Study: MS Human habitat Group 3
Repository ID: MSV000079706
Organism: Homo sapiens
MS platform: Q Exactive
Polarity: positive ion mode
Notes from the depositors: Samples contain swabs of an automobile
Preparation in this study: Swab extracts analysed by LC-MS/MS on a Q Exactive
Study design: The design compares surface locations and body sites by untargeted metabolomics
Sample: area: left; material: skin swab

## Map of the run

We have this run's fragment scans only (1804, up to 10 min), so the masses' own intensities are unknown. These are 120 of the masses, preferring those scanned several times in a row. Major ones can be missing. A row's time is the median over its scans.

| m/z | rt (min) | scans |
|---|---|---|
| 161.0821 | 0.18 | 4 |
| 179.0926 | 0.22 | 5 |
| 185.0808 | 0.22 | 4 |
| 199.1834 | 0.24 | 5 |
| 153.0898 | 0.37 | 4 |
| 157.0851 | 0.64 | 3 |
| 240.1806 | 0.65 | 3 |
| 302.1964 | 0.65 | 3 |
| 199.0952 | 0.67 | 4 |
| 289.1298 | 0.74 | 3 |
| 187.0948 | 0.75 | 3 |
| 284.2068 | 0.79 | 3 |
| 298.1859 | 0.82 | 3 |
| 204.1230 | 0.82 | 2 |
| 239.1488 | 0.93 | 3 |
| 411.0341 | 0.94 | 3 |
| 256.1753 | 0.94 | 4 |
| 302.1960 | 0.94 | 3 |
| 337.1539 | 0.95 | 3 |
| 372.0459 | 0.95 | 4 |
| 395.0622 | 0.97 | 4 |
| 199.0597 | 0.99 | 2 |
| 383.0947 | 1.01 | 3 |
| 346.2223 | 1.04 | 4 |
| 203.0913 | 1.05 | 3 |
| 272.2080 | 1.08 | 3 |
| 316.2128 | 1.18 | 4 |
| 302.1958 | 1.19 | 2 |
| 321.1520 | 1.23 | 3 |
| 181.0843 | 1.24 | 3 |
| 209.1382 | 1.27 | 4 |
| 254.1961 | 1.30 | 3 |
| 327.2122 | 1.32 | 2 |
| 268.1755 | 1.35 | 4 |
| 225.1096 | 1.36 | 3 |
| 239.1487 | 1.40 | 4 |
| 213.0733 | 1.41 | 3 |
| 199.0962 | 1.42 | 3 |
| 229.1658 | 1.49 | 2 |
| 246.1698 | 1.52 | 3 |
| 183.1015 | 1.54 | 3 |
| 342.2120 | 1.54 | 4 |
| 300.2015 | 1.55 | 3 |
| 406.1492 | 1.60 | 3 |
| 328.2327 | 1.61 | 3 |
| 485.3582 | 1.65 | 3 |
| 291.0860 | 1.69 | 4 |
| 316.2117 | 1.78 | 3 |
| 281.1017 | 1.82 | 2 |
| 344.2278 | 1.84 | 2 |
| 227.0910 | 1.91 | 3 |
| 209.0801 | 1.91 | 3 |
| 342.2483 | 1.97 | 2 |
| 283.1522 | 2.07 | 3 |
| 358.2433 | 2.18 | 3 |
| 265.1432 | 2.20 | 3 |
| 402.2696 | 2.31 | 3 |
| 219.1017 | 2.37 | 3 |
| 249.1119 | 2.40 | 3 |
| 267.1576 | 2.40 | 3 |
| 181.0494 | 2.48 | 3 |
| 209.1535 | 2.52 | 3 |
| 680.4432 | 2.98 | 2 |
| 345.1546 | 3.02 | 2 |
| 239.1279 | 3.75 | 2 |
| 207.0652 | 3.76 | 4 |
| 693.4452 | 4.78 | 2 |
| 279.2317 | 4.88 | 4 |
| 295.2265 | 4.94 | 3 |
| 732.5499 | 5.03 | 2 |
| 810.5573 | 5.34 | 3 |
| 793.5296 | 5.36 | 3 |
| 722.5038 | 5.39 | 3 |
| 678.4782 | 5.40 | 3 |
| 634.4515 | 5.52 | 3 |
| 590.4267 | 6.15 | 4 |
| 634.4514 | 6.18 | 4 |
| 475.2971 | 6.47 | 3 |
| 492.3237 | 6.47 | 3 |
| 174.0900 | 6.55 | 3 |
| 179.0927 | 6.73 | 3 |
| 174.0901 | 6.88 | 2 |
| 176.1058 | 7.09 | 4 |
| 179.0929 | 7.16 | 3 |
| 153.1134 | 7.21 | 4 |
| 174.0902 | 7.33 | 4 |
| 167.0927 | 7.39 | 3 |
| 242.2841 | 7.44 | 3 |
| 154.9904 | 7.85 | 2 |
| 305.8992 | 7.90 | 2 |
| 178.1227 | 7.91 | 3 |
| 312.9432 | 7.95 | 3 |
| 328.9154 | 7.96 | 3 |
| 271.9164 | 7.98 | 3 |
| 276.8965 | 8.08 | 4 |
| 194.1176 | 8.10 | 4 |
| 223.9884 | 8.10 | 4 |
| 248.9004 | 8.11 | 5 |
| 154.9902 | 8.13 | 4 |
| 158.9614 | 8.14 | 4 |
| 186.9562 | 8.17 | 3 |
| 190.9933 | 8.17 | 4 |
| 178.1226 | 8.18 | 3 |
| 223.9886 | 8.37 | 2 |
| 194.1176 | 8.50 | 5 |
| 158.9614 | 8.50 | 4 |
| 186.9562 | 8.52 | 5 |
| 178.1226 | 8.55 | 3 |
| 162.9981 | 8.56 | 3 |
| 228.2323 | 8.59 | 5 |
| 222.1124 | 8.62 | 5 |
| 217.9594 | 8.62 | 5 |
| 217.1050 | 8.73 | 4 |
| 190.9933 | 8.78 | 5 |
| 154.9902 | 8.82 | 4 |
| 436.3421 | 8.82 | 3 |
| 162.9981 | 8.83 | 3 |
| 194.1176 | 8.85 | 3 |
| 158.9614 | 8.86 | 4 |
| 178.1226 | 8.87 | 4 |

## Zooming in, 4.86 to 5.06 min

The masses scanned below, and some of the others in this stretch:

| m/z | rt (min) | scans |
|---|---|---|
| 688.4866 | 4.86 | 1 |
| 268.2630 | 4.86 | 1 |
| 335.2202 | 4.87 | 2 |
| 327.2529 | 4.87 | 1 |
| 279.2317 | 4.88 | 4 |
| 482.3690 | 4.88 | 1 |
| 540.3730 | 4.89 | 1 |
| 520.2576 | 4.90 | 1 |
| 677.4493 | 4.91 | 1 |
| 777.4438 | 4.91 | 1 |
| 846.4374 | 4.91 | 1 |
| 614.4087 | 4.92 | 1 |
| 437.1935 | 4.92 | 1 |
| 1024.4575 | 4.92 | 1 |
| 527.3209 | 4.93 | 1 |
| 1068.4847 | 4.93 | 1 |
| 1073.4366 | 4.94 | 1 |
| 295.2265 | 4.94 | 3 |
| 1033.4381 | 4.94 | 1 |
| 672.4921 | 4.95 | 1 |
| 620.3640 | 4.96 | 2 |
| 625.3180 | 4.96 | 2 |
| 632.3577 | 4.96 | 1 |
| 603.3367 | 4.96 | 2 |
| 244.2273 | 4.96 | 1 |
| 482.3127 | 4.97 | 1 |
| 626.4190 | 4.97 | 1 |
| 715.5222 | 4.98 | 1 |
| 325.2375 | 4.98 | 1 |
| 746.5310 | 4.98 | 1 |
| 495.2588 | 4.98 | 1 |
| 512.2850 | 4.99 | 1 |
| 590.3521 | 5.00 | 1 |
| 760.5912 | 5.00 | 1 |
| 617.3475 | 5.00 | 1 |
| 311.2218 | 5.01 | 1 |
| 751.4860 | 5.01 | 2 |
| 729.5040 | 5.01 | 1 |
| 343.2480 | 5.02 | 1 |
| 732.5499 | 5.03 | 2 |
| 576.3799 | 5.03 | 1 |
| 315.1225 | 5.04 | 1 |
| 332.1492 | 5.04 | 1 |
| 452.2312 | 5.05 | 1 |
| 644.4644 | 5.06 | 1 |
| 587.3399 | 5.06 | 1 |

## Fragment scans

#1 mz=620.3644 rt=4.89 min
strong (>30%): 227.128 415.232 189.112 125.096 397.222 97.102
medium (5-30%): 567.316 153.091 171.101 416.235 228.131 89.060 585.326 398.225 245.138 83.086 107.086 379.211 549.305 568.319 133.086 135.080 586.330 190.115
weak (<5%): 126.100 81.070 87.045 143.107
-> Best ion formula, uncertain: C30H54NO12+.
Assigned peaks:
m/z 585.326 C30H49O11+ (loss of H2O + NH3)
m/z 567.316 C30H47O10+ (loss of 2 H2O + NH3)
m/z 549.305 C30H45O9+
m/z 415.232 C21H35O8+
m/z 397.222 C21H33O7+
m/z 245.138 C12H21O5+
m/z 227.128 C12H19O4+
m/z 189.112 C9H17O4+
m/z 171.101 C9H15O3+
m/z 153.091 C9H13O2+
m/z 135.080 C9H11O+
m/z 125.096 C8H13O+
m/z 107.086 C8H11+
m/z 97.102 C7H13+
m/z 89.060 C4H9O2+
m/z 83.086 C6H11+

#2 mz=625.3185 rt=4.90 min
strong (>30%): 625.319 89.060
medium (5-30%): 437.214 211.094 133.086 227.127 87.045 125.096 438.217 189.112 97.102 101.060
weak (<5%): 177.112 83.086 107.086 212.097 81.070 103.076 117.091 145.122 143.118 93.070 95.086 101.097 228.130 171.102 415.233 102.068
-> Best ion formula, uncertain: C30H50NaO12+.
Assigned peaks:
m/z 625.319 C30H50NaO12+ (precursor)
m/z 437.214 C21H34NaO8+ (loss of C9H16O4)
m/z 415.233 C21H35O8+
m/z 227.127 C12H19O4+
m/z 211.094 C9H16NaO4+
m/z 189.112 C9H17O4+
m/z 171.102 C9H15O3+
m/z 145.122 C8H17O2+
m/z 125.096 C8H13O+
m/z 117.091 C6H13O2+
m/z 107.086 C8H11+
m/z 103.076 C5H11O2+
m/z 101.097 C6H13O+
m/z 101.060 C5H9O2+
m/z 97.102 C7H13+
m/z 95.086 C7H11+
m/z 93.070 C7H9+
m/z 89.060 C4H9O2+
m/z 87.045 C4H7O2+
m/z 83.086 C6H11+
m/z 81.070 C6H9+

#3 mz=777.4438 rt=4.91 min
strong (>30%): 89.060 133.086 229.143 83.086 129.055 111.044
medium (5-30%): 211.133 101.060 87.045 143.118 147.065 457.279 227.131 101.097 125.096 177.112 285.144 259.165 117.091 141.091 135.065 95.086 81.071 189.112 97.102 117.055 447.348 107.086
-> Low-mass fragments fit 143.118 C7H15N2O+, 141.091 C8H13O2+, 135.065 C5H11O4+, 129.055 C6H9O3+, 125.096 C8H13O+, 117.091 C6H13O2+, 117.055 C5H9O3+, 111.044 C6H7O2+, 107.086 C8H11+, 101.097 C6H13O+, 101.060 C5H9O2+, 97.102 C7H13+, 95.086 C7H11+, 89.060 C4H9O2+, 87.045 C4H7O2+, 83.086 C6H11+, 81.071 C6H9+. Possible markers: 89.060 (polyethylene glycol unit).

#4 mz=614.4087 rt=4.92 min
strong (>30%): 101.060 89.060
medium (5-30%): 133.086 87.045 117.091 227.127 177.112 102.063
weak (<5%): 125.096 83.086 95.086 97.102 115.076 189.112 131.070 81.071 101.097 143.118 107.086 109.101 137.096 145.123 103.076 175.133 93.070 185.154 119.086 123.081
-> Low-mass fragments fit 117.091 C6H13O2+, 101.060 C5H9O2+, 89.060 C4H9O2+, 87.045 C4H7O2+. Possible markers: 89.060 (polyethylene glycol unit).

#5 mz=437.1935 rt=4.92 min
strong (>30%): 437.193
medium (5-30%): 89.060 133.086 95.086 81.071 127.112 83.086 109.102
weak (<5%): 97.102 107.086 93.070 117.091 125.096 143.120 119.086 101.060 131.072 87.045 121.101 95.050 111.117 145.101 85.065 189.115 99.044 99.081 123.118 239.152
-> Likely formula C21H34O7 ([M+K]+, ion C21H34KO7+). This scan alone may not settle the call.
Assigned peaks:
m/z 437.193 C21H34KO7+ (precursor)
m/z 145.101 C11H13+
m/z 127.112 C8H15O+
m/z 125.096 C8H13O+
m/z 121.101 C9H13+
m/z 119.086 C9H11+
m/z 117.091 C6H13O2+
m/z 111.117 C8H15+
m/z 109.102 C8H13+
m/z 107.086 C8H11+
m/z 101.060 C5H9O2+
m/z 99.081 C6H11O+
m/z 99.044 C5H7O2+
m/z 97.102 C7H13+
m/z 95.086 C7H11+
m/z 95.050 C6H7O+
m/z 93.070 C7H9+
m/z 89.060 C4H9O2+
m/z 87.045 C4H7O2+
m/z 85.065 C5H9O+
m/z 83.086 C6H11+
m/z 81.071 C6H9+

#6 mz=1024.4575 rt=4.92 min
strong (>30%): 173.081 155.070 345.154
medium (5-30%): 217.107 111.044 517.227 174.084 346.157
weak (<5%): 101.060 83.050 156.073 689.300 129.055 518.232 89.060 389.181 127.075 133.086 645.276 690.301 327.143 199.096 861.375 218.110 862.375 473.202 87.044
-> Low-mass fragments fit 155.070 C8H11O3+, 111.044 C6H7O2+.

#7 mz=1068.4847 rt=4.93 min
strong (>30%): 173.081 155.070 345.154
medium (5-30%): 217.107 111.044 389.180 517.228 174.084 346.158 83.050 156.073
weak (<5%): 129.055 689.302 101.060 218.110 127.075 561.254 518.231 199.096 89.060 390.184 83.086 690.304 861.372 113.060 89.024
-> Low-mass fragments fit 155.070 C8H11O3+, 111.044 C6H7O2+, 83.050 C5H7O+.

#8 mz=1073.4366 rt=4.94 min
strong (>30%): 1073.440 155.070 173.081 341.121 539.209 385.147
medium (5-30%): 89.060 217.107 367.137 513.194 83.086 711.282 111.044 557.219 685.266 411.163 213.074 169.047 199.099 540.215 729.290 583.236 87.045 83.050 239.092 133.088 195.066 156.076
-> Low-mass fragments fit 155.070 C8H11O3+, 111.044 C6H7O2+, 89.060 C4H9O2+, 87.045 C4H7O2+, 83.086 C6H11+. Possible markers: 89.060 (polyethylene glycol unit).

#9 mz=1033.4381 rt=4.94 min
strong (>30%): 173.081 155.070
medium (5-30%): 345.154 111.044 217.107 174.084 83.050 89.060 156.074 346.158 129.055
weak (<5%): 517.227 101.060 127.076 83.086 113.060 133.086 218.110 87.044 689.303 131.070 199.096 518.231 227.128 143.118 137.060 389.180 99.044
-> Low-mass fragments fit 155.070 C8H11O3+, 129.055 C6H9O3+, 111.044 C6H7O2+, 89.060 C4H9O2+, 83.050 C5H7O+.

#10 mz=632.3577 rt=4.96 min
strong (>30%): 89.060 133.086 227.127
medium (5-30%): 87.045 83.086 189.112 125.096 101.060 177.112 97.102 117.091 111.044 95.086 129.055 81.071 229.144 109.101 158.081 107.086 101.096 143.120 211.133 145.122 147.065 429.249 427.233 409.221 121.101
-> Low-mass fragments fit 158.081 C7H12NO3+, 145.122 C8H17O2+, 129.055 C6H9O3+, 125.096 C8H13O+, 121.101 C9H13+, 117.091 C6H13O2+, 111.044 C6H7O2+, 109.101 C8H13+, 107.086 C8H11+, 101.096 C6H13O+, 101.060 C5H9O2+, 97.102 C7H13+, 95.086 C7H11+, 89.060 C4H9O2+, 87.045 C4H7O2+, 83.086 C6H11+, 81.071 C6H9+. Possible markers: 89.060 (polyethylene glycol unit).

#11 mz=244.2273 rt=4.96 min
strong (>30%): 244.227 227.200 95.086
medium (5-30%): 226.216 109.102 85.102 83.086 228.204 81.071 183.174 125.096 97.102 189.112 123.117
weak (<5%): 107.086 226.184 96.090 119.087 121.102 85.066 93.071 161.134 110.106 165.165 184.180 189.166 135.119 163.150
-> [M+H]+ of C14H29NO2; a weak lead is N-lauroylethanolamine, CCCCCCCCCCCC(=O)NCCO or something close to it. Likely class: Organonitrogen compounds.
Assigned peaks:
m/z 244.227 C14H30NO2+ (precursor)
m/z 227.200 C14H27O2+ (loss of NH3)
m/z 226.216 C14H28NO+ (loss of H2O)
m/z 183.174 C12H23O+ (loss of C2H7NO)
m/z 125.096 C8H13O+
m/z 123.117 C9H15+
m/z 109.102 C8H13+
m/z 107.086 C8H11+
m/z 97.102 C7H13+ (loss of C7H17NO2)
m/z 95.086 C7H11+
m/z 85.102 C6H13+ (loss of C8H17NO2)
m/z 83.086 C6H11+ (loss of C8H19NO2)
m/z 81.071 C6H9+

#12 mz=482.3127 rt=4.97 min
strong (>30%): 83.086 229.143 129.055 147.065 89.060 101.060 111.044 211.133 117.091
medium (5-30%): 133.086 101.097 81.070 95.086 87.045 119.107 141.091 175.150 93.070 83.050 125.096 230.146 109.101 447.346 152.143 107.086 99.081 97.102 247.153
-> Best ion formula, uncertain: C26H44NO7+.
Assigned peaks:
m/z 229.143 C12H21O4+
m/z 211.133 C12H19O3+
m/z 152.143 C10H18N+
m/z 147.065 C6H11O4+
m/z 141.091 C8H13O2+
m/z 129.055 C6H9O3+
m/z 125.096 C8H13O+
m/z 119.107 C6H15O2+
m/z 117.091 C6H13O2+
m/z 111.044 C6H7O2+
m/z 109.101 C8H13+
m/z 107.086 C8H11+
m/z 101.097 C6H13O+
m/z 101.060 C5H9O2+
m/z 99.081 C6H11O+
m/z 97.102 C7H13+
m/z 95.086 C7H11+
m/z 93.070 C7H9+
m/z 87.045 C4H7O2+
m/z 83.086 C6H11+
m/z 83.050 C5H7O+
m/z 81.070 C6H9+

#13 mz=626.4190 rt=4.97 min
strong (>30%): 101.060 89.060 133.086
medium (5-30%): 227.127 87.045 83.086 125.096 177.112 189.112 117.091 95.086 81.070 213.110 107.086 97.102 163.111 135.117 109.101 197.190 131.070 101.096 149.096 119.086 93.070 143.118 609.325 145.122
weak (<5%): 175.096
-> Low-mass fragments fit 149.096 C10H13O+, 145.122 C8H17O2+, 143.118 C7H15N2O+, 135.117 C10H15+, 131.070 C6H11O3+, 125.096 C8H13O+, 119.086 C9H11+, 117.091 C6H13O2+, 109.101 C8H13+, 107.086 C8H11+, 101.096 C6H13O+, 101.060 C5H9O2+, 97.102 C7H13+, 95.086 C7H11+, 93.070 C7H9+, 89.060 C4H9O2+, 87.045 C4H7O2+, 83.086 C6H11+, 81.070 C6H9+. Possible markers: 89.060 (polyethylene glycol unit).

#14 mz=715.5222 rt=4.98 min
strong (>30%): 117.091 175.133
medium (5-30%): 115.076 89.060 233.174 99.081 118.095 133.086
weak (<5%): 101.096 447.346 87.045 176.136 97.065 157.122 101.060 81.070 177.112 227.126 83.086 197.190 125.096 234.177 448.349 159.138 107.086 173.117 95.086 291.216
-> [M+H]+ of C36H74O13; best candidate, uncertain: PPG (12), CC(O)COC(C)COC(C)COC(C)COC(C)COC(C)COC(C)COC(C)COC(C)COC(C)COC(C)COC(C)CO. Likely class: Organooxygen compounds.
Assigned peaks:
m/z 233.174 C12H25O4+
m/z 175.133 C9H19O3+
m/z 117.091 C6H13O2+
m/z 115.076 C6H11O2+
m/z 101.096 C6H13O+
m/z 99.081 C6H11O+
m/z 89.060 C4H9O2+
m/z 87.045 C4H7O2+
Structure candidates for C36H74O13 [M+H]+, most likely first:
PPG (12), CC(O)COC(C)COC(C)COC(C)COC(C)COC(C)COC(C)COC(C)COC(C)COC(C)COC(C)COC(C)CO 0.68
something else 0.32

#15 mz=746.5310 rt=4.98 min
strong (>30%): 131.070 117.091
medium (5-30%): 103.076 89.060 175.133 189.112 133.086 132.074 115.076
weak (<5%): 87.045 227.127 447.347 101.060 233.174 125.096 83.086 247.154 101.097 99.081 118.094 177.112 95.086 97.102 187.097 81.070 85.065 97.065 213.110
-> Low-mass fragments fit 131.070 C6H11O3+, 117.091 C6H13O2+, 115.076 C6H11O2+, 103.076 C5H11O2+, 89.060 C4H9O2+. Ranked ion formulas (unconfirmed): C40H77NO9P+, score 0.42; C42H72N3O8+, score 0.08.

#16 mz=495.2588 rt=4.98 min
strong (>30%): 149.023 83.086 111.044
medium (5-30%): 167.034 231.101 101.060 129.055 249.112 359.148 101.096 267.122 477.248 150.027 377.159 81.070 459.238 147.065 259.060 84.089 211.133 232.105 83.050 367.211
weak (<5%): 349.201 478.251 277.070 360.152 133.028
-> Composition C26H39O9+; not identified further.
Assigned peaks:
m/z 477.248 C26H37O8+ (loss of H2O)
m/z 459.238 C26H35O7+ (loss of 2 H2O)
m/z 377.159 C20H25O7+ (loss of C6H14O2)
m/z 367.211 C20H31O6+ (loss of C6H8O3)
m/z 349.201 C20H29O5+ (loss of C6H10O4)
m/z 267.122 C14H19O5+
m/z 259.060 C14H11O5+
m/z 249.112 C14H17O4+
m/z 231.101 C14H15O3+
m/z 211.133 C12H19O3+
m/z 167.034 C8H7O4+
m/z 149.023 C8H5O3+
m/z 147.065 C6H11O4+
m/z 129.055 C6H9O3+
m/z 111.044 C6H7O2+
m/z 101.096 C6H13O+
m/z 101.060 C5H9O2+
m/z 83.086 C6H11+
m/z 83.050 C5H7O+
m/z 81.070 C6H9+

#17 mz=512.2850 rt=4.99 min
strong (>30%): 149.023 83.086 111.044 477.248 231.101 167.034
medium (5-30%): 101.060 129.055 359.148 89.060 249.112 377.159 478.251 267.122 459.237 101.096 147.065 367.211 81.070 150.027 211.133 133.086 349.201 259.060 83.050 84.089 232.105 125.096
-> Best ion formula, uncertain: C26H42NO9+.
Assigned peaks:
m/z 477.248 C26H37O8+ (loss of H2O + NH3)
m/z 459.237 C26H35O7+ (loss of 2 H2O + NH3)
m/z 367.211 C20H31O6+ (loss of C6H11NO3)
m/z 349.201 C20H29O5+ (loss of C6H13NO4)
m/z 267.122 C14H19O5+
m/z 259.060 C14H11O5+
m/z 249.112 C14H17O4+
m/z 231.101 C14H15O3+
m/z 211.133 C12H19O3+
m/z 167.034 C8H7O4+
m/z 149.023 C8H5O3+
m/z 147.065 C6H11O4+
m/z 129.055 C6H9O3+
m/z 125.096 C8H13O+
m/z 111.044 C6H7O2+
m/z 101.096 C6H13O+
m/z 101.060 C5H9O2+
m/z 89.060 C4H9O2+
m/z 83.086 C6H11+
m/z 83.050 C5H7O+
m/z 81.070 C6H9+
Structure candidates for C26H38O9 [M+NH4]+, most likely first:
O=C(O)CCCCC(=O)OCCCCCCOC(=O)c1ccc(C(=O)OCCCCCCO)cc1 0.24
something else 0.76

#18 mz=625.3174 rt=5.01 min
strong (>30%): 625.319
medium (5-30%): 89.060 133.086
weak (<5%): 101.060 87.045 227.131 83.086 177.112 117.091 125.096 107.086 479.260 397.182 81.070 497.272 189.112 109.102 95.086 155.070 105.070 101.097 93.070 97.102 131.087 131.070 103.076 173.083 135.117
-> Likely formula C30H50O12 ([M+Na]+, ion C30H50NaO12+). This ion alone may not settle the call.
Assigned peaks:
m/z 625.319 C30H50NaO12+ (precursor)
m/z 497.272 C24H42NaO9+ (loss of C6H8O3)
m/z 189.112 C9H17O4+
m/z 155.070 C8H11O3+
m/z 135.117 C10H15+
m/z 131.070 C6H11O3+
m/z 125.096 C8H13O+
m/z 117.091 C6H13O2+
m/z 109.102 C8H13+
m/z 107.086 C8H11+
m/z 105.070 C8H9+
m/z 103.076 C5H11O2+
m/z 101.097 C6H13O+
m/z 101.060 C5H9O2+
m/z 97.102 C7H13+
m/z 95.086 C7H11+
m/z 93.070 C7H9+
m/z 89.060 C4H9O2+
m/z 87.045 C4H7O2+
m/z 83.086 C6H11+
m/z 81.070 C6H9+

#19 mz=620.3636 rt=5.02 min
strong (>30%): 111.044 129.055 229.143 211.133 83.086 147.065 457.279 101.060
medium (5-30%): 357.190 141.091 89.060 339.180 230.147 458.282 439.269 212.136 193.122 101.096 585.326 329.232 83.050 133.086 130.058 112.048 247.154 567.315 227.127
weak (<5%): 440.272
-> Elutes with scan 18, and together they fit one molecule, C30H50O12, as [M+Na]+ there and [M+NH4]+ here. That would make the ion C30H54NO12+.
Assigned peaks:
m/z 585.326 C30H49O11+ (loss of H2O + NH3)
m/z 457.279 C24H41O8+ (loss of C6H13NO4)
m/z 439.269 C24H39O7+ (loss of C6H15NO5)
m/z 357.190 C18H29O7+
m/z 339.180 C18H27O6+
m/z 329.232 C18H33O5+
m/z 247.154 C12H23O5+
m/z 229.143 C12H21O4+
m/z 211.133 C12H19O3+
m/z 193.122 C12H17O2+
m/z 147.065 C6H11O4+
m/z 141.091 C8H13O2+
m/z 129.055 C6H9O3+
m/z 111.044 C6H7O2+
m/z 101.096 C6H13O+
m/z 101.060 C5H9O2+
m/z 89.060 C4H9O2+
m/z 83.086 C6H11+
m/z 83.050 C5H7O+
Structure candidates for C30H50O12 [M+NH4]+, most likely first:
O=C(O)CCCCC(=O)OCCCCCCOC(=O)CCCCC(=O)OCCCCCCOC(=O)CCCCC(=O)O (in silico) 0.21
something else 0.79

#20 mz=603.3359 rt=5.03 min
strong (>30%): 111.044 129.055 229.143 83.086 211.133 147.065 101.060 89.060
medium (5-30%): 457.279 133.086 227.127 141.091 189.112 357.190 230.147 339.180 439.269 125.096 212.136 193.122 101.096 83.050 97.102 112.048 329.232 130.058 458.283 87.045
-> Appears at about the same time as scan 18, and the two masses fit one molecule, C30H50O12, as [M+Na]+ there and [M+H]+ here. So this ion is probably C30H51O12+.
Assigned peaks:
m/z 457.279 C24H41O8+ (loss of C6H10O4)
m/z 439.269 C24H39O7+ (loss of C6H12O5)
m/z 357.190 C18H29O7+
m/z 339.180 C18H27O6+
m/z 329.232 C18H33O5+
m/z 229.143 C12H21O4+
m/z 227.127 C12H19O4+
m/z 211.133 C12H19O3+
m/z 193.122 C12H17O2+
m/z 189.112 C9H17O4+
m/z 147.065 C6H11O4+
m/z 141.091 C8H13O2+
m/z 129.055 C6H9O3+
m/z 125.096 C8H13O+
m/z 111.044 C6H7O2+
m/z 101.096 C6H13O+
m/z 101.060 C5H9O2+
m/z 97.102 C7H13+
m/z 89.060 C4H9O2+
m/z 87.045 C4H7O2+
m/z 83.086 C6H11+
m/z 83.050 C5H7O+

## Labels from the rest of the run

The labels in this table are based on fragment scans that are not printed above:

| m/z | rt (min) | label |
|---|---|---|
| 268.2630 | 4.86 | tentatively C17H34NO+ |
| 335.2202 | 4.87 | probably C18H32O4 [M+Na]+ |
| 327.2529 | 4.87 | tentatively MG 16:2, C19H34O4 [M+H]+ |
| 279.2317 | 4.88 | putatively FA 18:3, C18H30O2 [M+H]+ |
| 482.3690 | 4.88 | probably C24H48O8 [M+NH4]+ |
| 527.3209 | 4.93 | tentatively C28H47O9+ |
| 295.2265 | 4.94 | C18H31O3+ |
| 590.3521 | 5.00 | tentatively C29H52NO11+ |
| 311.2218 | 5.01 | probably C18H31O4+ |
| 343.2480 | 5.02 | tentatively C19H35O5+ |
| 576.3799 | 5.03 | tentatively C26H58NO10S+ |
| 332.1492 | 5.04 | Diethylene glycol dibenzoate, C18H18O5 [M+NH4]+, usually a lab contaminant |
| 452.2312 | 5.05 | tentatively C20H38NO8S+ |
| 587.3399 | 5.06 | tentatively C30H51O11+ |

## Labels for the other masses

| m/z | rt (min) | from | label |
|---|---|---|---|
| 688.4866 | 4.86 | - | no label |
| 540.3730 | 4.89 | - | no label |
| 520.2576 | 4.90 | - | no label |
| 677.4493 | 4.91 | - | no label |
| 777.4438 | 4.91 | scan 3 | no label |
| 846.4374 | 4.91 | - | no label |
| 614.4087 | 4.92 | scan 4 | no label |
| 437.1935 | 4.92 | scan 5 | probably C21H34O7 [M+K]+ |
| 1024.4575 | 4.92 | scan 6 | no label |
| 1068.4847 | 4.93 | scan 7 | no label |
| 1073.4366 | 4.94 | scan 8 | no label |
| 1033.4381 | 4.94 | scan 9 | no label |
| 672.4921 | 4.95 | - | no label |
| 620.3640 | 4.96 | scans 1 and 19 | probably C30H50O12 [M+NH4]+ |
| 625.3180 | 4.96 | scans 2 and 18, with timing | probably [M+Na]+ of the molecule that gives 620.3640 (C30H50O12) |
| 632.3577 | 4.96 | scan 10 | no label |
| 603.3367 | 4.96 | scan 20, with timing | probably [M+H]+ of the molecule that gives 620.3640 (C30H50O12) |
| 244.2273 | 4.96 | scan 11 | tentatively N-lauroylethanolamine or an isomer, C14H29NO2 [M+H]+ |
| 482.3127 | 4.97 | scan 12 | tentatively C26H44NO7+ |
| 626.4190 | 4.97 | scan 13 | no label |
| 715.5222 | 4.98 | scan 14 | tentatively PPG (12), C36H74O13 [M+H]+, usually a lab contaminant |
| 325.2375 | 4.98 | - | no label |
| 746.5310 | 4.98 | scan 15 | no label |
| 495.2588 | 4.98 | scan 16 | C26H39O9+ |
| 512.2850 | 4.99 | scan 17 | tentatively C26H42NO9+ |
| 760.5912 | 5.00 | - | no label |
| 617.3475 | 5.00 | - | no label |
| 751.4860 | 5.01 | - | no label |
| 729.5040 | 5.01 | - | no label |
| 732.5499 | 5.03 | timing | probably [M+NH4]+ of the molecule that gives 715.5222 (tentatively PPG (12)), usually a lab contaminant |
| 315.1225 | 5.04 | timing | probably [M+H]+ of the molecule that gives 332.1492 (Diethylene glycol dibenzoate), usually a lab contaminant |
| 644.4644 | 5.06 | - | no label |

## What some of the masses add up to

- At 4.96 min, 3 masses probably come from one molecule, C30H50O12: 620.3640 [M+NH4]+, 603.3367 [M+H]+ and 625.3180 [M+Na]+.
- At 4.98 min, 2 masses probably come from one molecule, tentatively PPG (12) (C36H74O13), usually a lab contaminant: 715.5222 [M+H]+ and 732.5499 [M+NH4]+.
- At 5.04 min, 2 masses probably come from one molecule, Diethylene glycol dibenzoate (C18H18O5), usually a lab contaminant: 332.1492 [M+NH4]+ and 315.1225 [M+H]+.